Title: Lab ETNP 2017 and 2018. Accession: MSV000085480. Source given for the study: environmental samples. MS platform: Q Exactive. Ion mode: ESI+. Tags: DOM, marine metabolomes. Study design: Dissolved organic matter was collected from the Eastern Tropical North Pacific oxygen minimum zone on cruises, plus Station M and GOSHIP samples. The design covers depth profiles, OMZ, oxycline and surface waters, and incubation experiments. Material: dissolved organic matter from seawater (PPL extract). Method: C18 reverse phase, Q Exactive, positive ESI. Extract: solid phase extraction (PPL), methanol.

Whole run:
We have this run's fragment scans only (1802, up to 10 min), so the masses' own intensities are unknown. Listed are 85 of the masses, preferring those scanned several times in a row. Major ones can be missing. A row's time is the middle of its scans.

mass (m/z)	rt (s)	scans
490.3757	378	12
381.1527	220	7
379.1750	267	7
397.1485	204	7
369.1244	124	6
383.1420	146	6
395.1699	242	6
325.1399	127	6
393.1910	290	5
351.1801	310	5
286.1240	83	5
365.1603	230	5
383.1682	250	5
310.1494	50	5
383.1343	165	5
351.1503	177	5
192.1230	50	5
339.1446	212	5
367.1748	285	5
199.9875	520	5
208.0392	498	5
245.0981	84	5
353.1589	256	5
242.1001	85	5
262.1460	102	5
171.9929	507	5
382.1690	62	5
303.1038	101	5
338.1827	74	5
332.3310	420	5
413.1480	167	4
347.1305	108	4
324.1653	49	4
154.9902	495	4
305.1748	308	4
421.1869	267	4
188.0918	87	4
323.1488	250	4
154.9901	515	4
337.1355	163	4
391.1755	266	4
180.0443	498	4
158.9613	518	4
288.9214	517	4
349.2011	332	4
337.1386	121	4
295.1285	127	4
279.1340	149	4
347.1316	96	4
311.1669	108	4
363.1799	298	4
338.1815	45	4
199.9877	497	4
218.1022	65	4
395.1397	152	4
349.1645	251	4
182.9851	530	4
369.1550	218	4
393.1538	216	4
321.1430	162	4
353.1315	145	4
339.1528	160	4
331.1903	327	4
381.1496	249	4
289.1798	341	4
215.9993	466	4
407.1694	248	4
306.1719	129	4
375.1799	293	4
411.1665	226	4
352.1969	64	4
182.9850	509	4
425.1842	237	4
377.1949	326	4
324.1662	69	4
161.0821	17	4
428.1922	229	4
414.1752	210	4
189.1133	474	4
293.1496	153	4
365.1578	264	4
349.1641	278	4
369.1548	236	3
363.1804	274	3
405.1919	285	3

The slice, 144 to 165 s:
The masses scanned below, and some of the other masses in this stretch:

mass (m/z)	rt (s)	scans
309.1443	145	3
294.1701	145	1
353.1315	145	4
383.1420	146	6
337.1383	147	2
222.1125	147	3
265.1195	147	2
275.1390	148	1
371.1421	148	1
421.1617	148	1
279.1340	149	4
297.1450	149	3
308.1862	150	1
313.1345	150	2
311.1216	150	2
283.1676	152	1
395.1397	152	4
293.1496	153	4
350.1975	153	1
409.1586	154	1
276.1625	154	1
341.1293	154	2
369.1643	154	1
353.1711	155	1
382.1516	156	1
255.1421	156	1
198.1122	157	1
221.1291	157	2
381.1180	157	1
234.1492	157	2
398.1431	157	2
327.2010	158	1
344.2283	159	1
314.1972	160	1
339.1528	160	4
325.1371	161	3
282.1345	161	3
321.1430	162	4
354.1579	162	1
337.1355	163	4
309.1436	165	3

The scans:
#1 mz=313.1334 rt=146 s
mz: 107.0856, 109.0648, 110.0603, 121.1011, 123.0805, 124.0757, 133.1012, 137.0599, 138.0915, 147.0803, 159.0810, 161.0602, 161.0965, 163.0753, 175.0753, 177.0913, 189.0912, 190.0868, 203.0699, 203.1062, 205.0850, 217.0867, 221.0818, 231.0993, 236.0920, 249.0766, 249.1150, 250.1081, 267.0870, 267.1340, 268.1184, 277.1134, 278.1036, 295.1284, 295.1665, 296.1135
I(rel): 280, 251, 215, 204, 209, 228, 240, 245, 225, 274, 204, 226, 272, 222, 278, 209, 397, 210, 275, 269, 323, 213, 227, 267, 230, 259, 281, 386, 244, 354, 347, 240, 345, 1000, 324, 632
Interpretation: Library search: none. No confident formula. Precursor loses 2 H2O to 277.1134. Fragments with one fitting formula: 138.0915 C8H12NO+, 133.1012 C10H13+, 124.0757 C7H10NO+, 121.1011 C9H13+, 110.0603 C6H8NO+, 109.0648 C7H9O+, 107.0856 C8H11+.

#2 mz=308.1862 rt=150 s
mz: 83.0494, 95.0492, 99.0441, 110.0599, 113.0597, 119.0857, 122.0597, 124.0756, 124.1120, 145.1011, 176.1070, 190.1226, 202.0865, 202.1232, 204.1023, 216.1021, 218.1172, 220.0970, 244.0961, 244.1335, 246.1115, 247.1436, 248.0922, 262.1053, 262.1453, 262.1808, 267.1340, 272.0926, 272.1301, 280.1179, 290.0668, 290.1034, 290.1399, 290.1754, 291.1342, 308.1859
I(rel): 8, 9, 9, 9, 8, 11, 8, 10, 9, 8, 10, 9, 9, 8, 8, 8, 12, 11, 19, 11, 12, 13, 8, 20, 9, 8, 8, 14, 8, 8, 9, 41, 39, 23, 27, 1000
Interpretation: Best ion formula, uncertain: C17H26NO4+. This scan alone may not settle the call.

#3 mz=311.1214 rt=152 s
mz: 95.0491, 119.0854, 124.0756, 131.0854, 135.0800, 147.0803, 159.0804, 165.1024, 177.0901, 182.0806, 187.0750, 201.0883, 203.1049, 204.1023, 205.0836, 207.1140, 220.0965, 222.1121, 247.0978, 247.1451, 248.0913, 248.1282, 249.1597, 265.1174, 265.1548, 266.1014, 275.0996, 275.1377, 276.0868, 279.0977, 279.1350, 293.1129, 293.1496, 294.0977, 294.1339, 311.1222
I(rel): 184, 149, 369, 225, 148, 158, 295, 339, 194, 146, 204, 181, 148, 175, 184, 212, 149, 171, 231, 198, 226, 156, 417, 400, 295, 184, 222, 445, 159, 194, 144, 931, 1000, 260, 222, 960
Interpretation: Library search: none. No confident formula. Precursor loses 2 H2O to 275.0996. Fragments with one fitting formula: 165.1024 C9H13N2O+, 131.0854 C10H11+, 119.0854 C9H11+, 95.0491 C6H7O+.

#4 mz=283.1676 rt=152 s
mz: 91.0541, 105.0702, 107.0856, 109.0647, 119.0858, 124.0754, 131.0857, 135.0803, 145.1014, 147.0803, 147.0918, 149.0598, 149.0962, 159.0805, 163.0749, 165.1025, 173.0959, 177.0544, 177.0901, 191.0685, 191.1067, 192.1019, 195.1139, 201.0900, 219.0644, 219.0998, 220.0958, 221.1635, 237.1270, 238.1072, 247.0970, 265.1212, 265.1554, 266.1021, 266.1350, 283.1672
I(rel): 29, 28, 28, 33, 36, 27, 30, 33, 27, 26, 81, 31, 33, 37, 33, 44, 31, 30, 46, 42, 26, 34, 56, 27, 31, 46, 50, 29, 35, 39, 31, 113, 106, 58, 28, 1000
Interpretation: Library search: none. No confident formula. Precursor loses C2H6O to 237.1270. Fragments with one fitting formula: 149.0962 C10H13O+, 147.0918 C9H11N2+, 145.1014 C11H13+, 131.0857 C10H11+, 119.0858 C9H11+, 109.0647 C7H9O+, 107.0856 C8H11+, 105.0702 C8H9+, 91.0541 C7H7+. Commonly read as 91.0541 (benzyl or tropylium), though other structures fit.

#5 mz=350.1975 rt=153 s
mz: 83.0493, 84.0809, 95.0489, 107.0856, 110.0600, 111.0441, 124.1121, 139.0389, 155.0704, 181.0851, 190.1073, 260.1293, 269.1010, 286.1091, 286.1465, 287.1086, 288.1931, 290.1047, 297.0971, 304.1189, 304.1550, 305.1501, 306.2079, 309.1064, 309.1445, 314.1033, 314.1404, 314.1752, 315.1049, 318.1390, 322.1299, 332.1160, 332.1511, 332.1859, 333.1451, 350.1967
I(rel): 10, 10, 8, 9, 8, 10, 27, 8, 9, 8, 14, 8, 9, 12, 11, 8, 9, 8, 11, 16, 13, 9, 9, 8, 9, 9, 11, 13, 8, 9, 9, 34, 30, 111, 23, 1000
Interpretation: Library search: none. No confident formula. Precursor loses H2O to 332.1859, C2H6O to 304.1550. Fragments with one fitting formula: 155.0704 C8H11O3+, 139.0389 C7H7O3+, 124.1121 C8H14N+, 111.0441 C6H7O2+, 110.0600 C6H8NO+, 107.0856 C8H11+, 84.0809 C5H10N+, 83.0493 C5H7O+.

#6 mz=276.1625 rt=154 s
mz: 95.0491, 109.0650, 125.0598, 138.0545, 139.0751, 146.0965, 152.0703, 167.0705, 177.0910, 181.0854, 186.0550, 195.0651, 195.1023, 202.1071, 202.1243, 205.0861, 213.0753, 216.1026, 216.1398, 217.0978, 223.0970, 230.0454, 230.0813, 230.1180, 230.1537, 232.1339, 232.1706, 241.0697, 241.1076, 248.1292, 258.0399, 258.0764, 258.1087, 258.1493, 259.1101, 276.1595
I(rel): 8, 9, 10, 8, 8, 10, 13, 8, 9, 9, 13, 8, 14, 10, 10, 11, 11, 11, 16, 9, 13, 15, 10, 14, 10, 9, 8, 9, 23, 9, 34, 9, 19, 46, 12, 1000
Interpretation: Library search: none. No confident formula.

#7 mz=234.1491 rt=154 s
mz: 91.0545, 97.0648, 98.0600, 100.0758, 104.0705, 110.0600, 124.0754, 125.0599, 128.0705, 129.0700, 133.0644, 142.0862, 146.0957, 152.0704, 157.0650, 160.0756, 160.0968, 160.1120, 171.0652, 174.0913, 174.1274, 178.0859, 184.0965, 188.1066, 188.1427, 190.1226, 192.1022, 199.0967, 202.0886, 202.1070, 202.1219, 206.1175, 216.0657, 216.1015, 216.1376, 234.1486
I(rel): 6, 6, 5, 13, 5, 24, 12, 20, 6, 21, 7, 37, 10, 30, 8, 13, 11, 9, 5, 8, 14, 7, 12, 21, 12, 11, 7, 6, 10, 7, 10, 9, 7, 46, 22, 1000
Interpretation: Ion formula C14H20NO2+; adduct and structure open. Estimated probability 0.99.
Annotated peaks: 91.0545: C7H7+; 97.0648: C6H9O+; 98.0600: C5H8NO+; 100.0758: C5H10NO+; 104.0705: C4H10NO2+; 110.0600: C6H8NO+; 124.0754: C7H10NO+; 125.0599: C7H9O2+; 128.0705: C6H10NO2+; 129.0700: C10H9+; 133.0644: C9H9O+; 142.0862: C7H12NO2+; 146.0957: C10H12N+; 152.0704: C8H10NO2+; 157.0650: C11H9O+; 160.0756: C10H10NO+; 160.1120: C11H14N+; 174.0913: C11H12NO+; 174.1274: C12H16N+; 178.0859: C10H12NO2+; 188.1066: C12H14NO+; 188.1427: C13H18N+; 190.1226: C12H16NO+; 192.1022: C11H14NO2+; 202.1219: C13H16NO+; 206.1175: C12H16NO2+; 216.1376: C14H18NO+; 234.1486: precursor

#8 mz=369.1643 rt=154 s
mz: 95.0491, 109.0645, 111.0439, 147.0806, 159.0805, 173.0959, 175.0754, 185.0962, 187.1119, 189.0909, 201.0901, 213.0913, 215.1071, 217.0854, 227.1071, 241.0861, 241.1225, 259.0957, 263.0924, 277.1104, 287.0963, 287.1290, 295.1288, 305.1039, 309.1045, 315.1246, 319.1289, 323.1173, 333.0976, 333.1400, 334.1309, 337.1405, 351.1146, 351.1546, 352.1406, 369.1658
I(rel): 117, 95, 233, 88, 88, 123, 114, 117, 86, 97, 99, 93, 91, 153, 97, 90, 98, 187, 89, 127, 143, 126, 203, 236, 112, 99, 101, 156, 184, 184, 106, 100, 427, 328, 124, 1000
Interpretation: Best ion formula, uncertain: C17H25N2O7+. Another ion of the same compound would help confirm this. Estimated probability 0.55.
Annotated peaks: 95.0491: C6H7O+; 109.0645: C7H9O+; 111.0439: C6H7O2+; 147.0806: C10H11O+; 159.0805: C11H11O+; 173.0959: C12H13O+; 175.0754: C11H11O2+; 185.0962: C13H13O+; 187.1119: C13H15O+; 189.0909: C12H13O2+; 201.0901: C13H13O2+; 213.0913: C14H13O2+; 215.1071: C14H15O2+; 217.0854: C13H13O3+; 227.1071: C15H15O2+; 241.0861: C15H13O3+; 241.1225: C16H17O2+; 259.0957: C15H15O4+; 263.0924: C14H15O5+; 295.1288: C14H19N2O5+; 319.1289: C16H19N2O5+; 337.1405: C16H21N2O6+; 351.1546: C17H23N2O6+; 352.1406: C17H22NO7+; 369.1658: precursor

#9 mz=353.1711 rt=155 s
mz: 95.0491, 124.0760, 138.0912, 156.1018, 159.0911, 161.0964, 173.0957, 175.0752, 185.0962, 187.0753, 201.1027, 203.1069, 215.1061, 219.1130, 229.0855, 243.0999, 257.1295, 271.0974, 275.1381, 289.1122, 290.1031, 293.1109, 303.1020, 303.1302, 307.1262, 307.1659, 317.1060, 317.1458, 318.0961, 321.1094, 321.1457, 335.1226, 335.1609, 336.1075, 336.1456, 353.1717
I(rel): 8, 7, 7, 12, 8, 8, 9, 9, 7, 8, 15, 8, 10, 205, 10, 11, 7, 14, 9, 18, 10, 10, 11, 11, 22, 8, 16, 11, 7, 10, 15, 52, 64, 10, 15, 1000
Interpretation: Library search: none. Formula candidates: C17H25N2O6+ 0.81. If right, neutral C17H24N2O6, [M+H]+. If C17H25N2O6+: assigned product ions: 336.1456 C17H22NO6+, 335.1609 C17H23N2O5+, 321.1457 C16H21N2O5+, 290.1031 C15H16NO5+, 275.1381 C15H19N2O3+, 271.0974 C16H15O4+, 229.0855 C14H13O3+, 219.1130 C12H15N2O2+, 215.1061 C14H15O2+, 201.1027 C12H13N2O+, 175.0752 C11H11O2+, 173.0957 C12H13O+, 159.0911 C10H11N2+, 156.1018 C8H14NO2+. Precursor loses H2O to 335.1609.

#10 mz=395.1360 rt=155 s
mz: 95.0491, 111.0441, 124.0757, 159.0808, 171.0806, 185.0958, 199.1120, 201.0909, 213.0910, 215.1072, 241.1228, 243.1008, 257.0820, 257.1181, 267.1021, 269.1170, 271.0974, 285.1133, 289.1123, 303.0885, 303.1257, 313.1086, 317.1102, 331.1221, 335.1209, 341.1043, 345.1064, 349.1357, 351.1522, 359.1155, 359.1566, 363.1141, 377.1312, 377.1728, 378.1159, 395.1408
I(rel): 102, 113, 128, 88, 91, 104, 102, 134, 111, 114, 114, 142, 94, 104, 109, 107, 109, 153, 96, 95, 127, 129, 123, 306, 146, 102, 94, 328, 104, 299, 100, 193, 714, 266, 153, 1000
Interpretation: Probably not a sample metabolite as such: calcium adduct ion, CaC13H29N3O6S+. Estimated probability 0.57.

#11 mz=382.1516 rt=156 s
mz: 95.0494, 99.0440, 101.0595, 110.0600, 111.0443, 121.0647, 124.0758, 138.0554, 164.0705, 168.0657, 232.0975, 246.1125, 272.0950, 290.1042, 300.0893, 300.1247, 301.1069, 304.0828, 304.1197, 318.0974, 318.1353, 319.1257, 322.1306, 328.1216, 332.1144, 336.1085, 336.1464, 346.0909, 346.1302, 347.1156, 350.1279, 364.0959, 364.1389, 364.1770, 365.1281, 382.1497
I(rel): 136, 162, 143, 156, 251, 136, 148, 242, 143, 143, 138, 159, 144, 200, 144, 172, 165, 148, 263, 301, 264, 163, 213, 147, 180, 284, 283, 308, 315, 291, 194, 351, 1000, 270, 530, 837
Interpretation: Best ion formula, uncertain: C18H24NO8+. This scan alone may not settle the call. Estimated probability 0.65.
Annotated peaks: 95.0494: C6H7O+; 99.0440: C5H7O2+; 101.0595: C5H9O2+; 110.0600: C6H8NO+; 111.0443: C6H7O2+; 121.0647: C8H9O+; 124.0758: C7H10NO+; 138.0554: C7H8NO2+; 164.0705: C9H10NO2+; 168.0657: C8H10NO3+; 232.0975: C13H14NO3+; 246.1125: C14H16NO3+; 301.1069: C17H17O5+; 304.0828: C15H14NO6+; 318.0974: C16H16NO6+; 319.1257: C13H21NO8+•; 332.1144: C17H18NO6+; 336.1085: C16H18NO7+; 346.1302: C18H20NO6+; 364.1389: C18H22NO7+; 382.1497: precursor

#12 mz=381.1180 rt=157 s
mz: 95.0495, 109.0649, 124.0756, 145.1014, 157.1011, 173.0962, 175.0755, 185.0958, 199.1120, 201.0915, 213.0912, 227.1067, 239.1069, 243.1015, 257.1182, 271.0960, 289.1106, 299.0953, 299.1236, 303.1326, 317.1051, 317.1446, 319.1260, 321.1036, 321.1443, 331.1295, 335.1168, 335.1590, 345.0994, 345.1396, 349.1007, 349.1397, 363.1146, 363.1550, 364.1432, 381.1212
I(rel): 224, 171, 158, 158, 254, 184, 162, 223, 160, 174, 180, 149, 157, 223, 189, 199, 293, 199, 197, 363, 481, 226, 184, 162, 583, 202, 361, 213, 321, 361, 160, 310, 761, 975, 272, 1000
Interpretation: Best ion formula, uncertain: C18H21O9+. Another ion of the same compound would help confirm this.

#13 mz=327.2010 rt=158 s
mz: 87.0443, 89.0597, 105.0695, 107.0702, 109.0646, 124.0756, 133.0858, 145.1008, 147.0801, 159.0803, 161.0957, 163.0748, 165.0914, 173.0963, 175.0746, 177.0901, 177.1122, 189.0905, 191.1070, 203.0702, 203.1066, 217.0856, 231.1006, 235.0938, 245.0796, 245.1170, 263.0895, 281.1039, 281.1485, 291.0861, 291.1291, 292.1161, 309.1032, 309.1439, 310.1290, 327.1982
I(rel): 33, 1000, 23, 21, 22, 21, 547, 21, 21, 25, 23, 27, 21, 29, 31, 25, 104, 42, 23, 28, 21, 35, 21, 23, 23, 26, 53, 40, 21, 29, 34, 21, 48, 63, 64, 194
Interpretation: Tentatively heptaethylene glycol, OCCOCCOCCOCCOCCOCCOCCO or a related isomer (C14H30O8, [M+H]+). Estimated probability 0.70.
Annotated peaks: 89.0597: C4H9O2+; 133.0858: C6H13O3+; 177.1122: C8H17O4+; 327.1982: precursor
Structure candidates for C14H30O8 [M+H]+, most likely first: heptaethylene glycol, OCCOCCOCCOCCOCCOCCOCCO: 0.14; none of these: 0.86

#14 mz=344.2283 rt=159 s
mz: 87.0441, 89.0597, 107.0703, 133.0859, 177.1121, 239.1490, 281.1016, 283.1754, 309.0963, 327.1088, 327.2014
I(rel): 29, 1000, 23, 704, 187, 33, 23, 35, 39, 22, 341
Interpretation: Elutes with scan 13, and the two masses fit one molecule, C14H30O8, as [M+H]+ there and [M+NH4]+ here. heptaethylene glycol, OCCOCCOCCOCCOCCOCCOCCO; C14H30O8, [M+NH4]+. No standard was run. Estimated probability 0.95.
Annotated peaks: 89.0597: C4H9O2+ (*CCOCCO); 133.0859: C6H13O3+ (*CCOCCOCCO); 177.1121: C8H17O4+ (*CCOCCOCCOCCO); 327.2014: C14H31O8+
Structure candidates for C14H30O8 [M+NH4]+, most likely first: heptaethylene glycol, OCCOCCOCCOCCOCCOCCOCCO: 0.95; none of these: 0.05

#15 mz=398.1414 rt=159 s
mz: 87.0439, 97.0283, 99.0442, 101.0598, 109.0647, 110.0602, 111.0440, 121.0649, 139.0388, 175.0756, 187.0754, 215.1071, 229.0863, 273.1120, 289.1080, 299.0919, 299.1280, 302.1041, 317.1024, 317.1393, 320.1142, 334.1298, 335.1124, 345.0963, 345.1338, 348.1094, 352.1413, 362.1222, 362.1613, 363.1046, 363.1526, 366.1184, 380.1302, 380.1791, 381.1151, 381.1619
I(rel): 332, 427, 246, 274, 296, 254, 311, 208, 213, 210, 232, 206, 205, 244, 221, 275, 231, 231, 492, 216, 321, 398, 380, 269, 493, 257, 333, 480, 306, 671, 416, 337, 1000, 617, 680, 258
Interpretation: Reads as metal adduct ion. Estimated probability 0.58.

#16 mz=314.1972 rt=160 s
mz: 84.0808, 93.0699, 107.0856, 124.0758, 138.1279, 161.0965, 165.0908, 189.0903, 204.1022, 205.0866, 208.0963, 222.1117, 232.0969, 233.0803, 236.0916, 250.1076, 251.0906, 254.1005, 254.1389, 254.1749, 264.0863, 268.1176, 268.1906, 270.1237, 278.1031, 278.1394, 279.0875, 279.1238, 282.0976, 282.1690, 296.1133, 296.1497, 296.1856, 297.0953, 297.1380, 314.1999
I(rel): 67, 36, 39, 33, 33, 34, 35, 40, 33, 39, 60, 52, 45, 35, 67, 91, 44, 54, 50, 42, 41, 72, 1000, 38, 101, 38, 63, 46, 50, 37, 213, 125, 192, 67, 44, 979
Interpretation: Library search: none. Formula candidates: C16H28NO5+ 0.69. If right, neutral C16H27NO5, [M+H]+. If C16H28NO5+: assigned product ions: 296.1856 C16H26NO4+, 268.1906 C15H26NO3+, 254.1749 C14H24NO3+, 254.1389 C13H20NO4+, 84.0808 C5H10N+.

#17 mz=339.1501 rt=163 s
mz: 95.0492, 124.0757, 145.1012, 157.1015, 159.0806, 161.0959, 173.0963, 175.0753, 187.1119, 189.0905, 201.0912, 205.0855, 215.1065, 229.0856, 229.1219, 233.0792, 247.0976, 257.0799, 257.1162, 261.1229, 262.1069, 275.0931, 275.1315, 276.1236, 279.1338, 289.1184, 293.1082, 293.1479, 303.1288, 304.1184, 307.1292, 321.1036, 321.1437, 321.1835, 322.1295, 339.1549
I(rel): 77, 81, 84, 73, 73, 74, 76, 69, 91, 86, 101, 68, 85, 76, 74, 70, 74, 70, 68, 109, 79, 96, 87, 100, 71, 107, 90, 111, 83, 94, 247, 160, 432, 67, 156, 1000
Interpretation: Probably not a sample metabolite as such: calcium adduct ion, CaC11H29N3O4S+. Estimated probability 0.60.

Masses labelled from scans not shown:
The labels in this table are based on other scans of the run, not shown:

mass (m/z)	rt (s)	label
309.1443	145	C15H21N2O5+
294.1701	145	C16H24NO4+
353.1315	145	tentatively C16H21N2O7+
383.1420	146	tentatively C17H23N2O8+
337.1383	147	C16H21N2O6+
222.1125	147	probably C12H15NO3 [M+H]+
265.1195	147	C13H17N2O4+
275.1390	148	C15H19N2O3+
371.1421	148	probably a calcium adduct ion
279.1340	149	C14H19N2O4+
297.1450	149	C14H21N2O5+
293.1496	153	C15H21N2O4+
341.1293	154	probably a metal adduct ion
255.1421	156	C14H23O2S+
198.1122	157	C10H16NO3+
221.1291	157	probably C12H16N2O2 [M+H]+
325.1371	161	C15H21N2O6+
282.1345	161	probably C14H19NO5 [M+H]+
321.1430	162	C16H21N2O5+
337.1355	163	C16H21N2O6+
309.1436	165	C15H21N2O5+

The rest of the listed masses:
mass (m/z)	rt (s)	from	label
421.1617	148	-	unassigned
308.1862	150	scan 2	tentatively C17H26NO4+
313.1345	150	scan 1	unassigned
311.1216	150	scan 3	unassigned
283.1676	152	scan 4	unassigned
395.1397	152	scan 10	probably a calcium adduct ion
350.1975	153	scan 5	unassigned
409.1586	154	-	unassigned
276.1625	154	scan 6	unassigned
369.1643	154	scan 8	tentatively C17H25N2O7+
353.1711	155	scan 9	unassigned
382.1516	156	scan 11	tentatively C18H24NO8+
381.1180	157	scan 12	tentatively C18H21O9+
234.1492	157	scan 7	C14H20NO2+
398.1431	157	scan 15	probably a metal adduct ion
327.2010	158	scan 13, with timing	probably [M+H]+ of the molecule that gives 344.2283 (heptaethylene glycol), usually a lab contaminant
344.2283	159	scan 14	heptaethylene glycol, C14H30O8 [M+NH4]+, usually a lab contaminant
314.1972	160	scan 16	unassigned
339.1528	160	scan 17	probably a calcium adduct ion
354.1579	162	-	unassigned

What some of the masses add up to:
- At 159 s, 2 masses probably come from one molecule, heptaethylene glycol (C14H30O8), usually a lab contaminant: 344.2283 [M+NH4]+ and 327.2010 [M+H]+.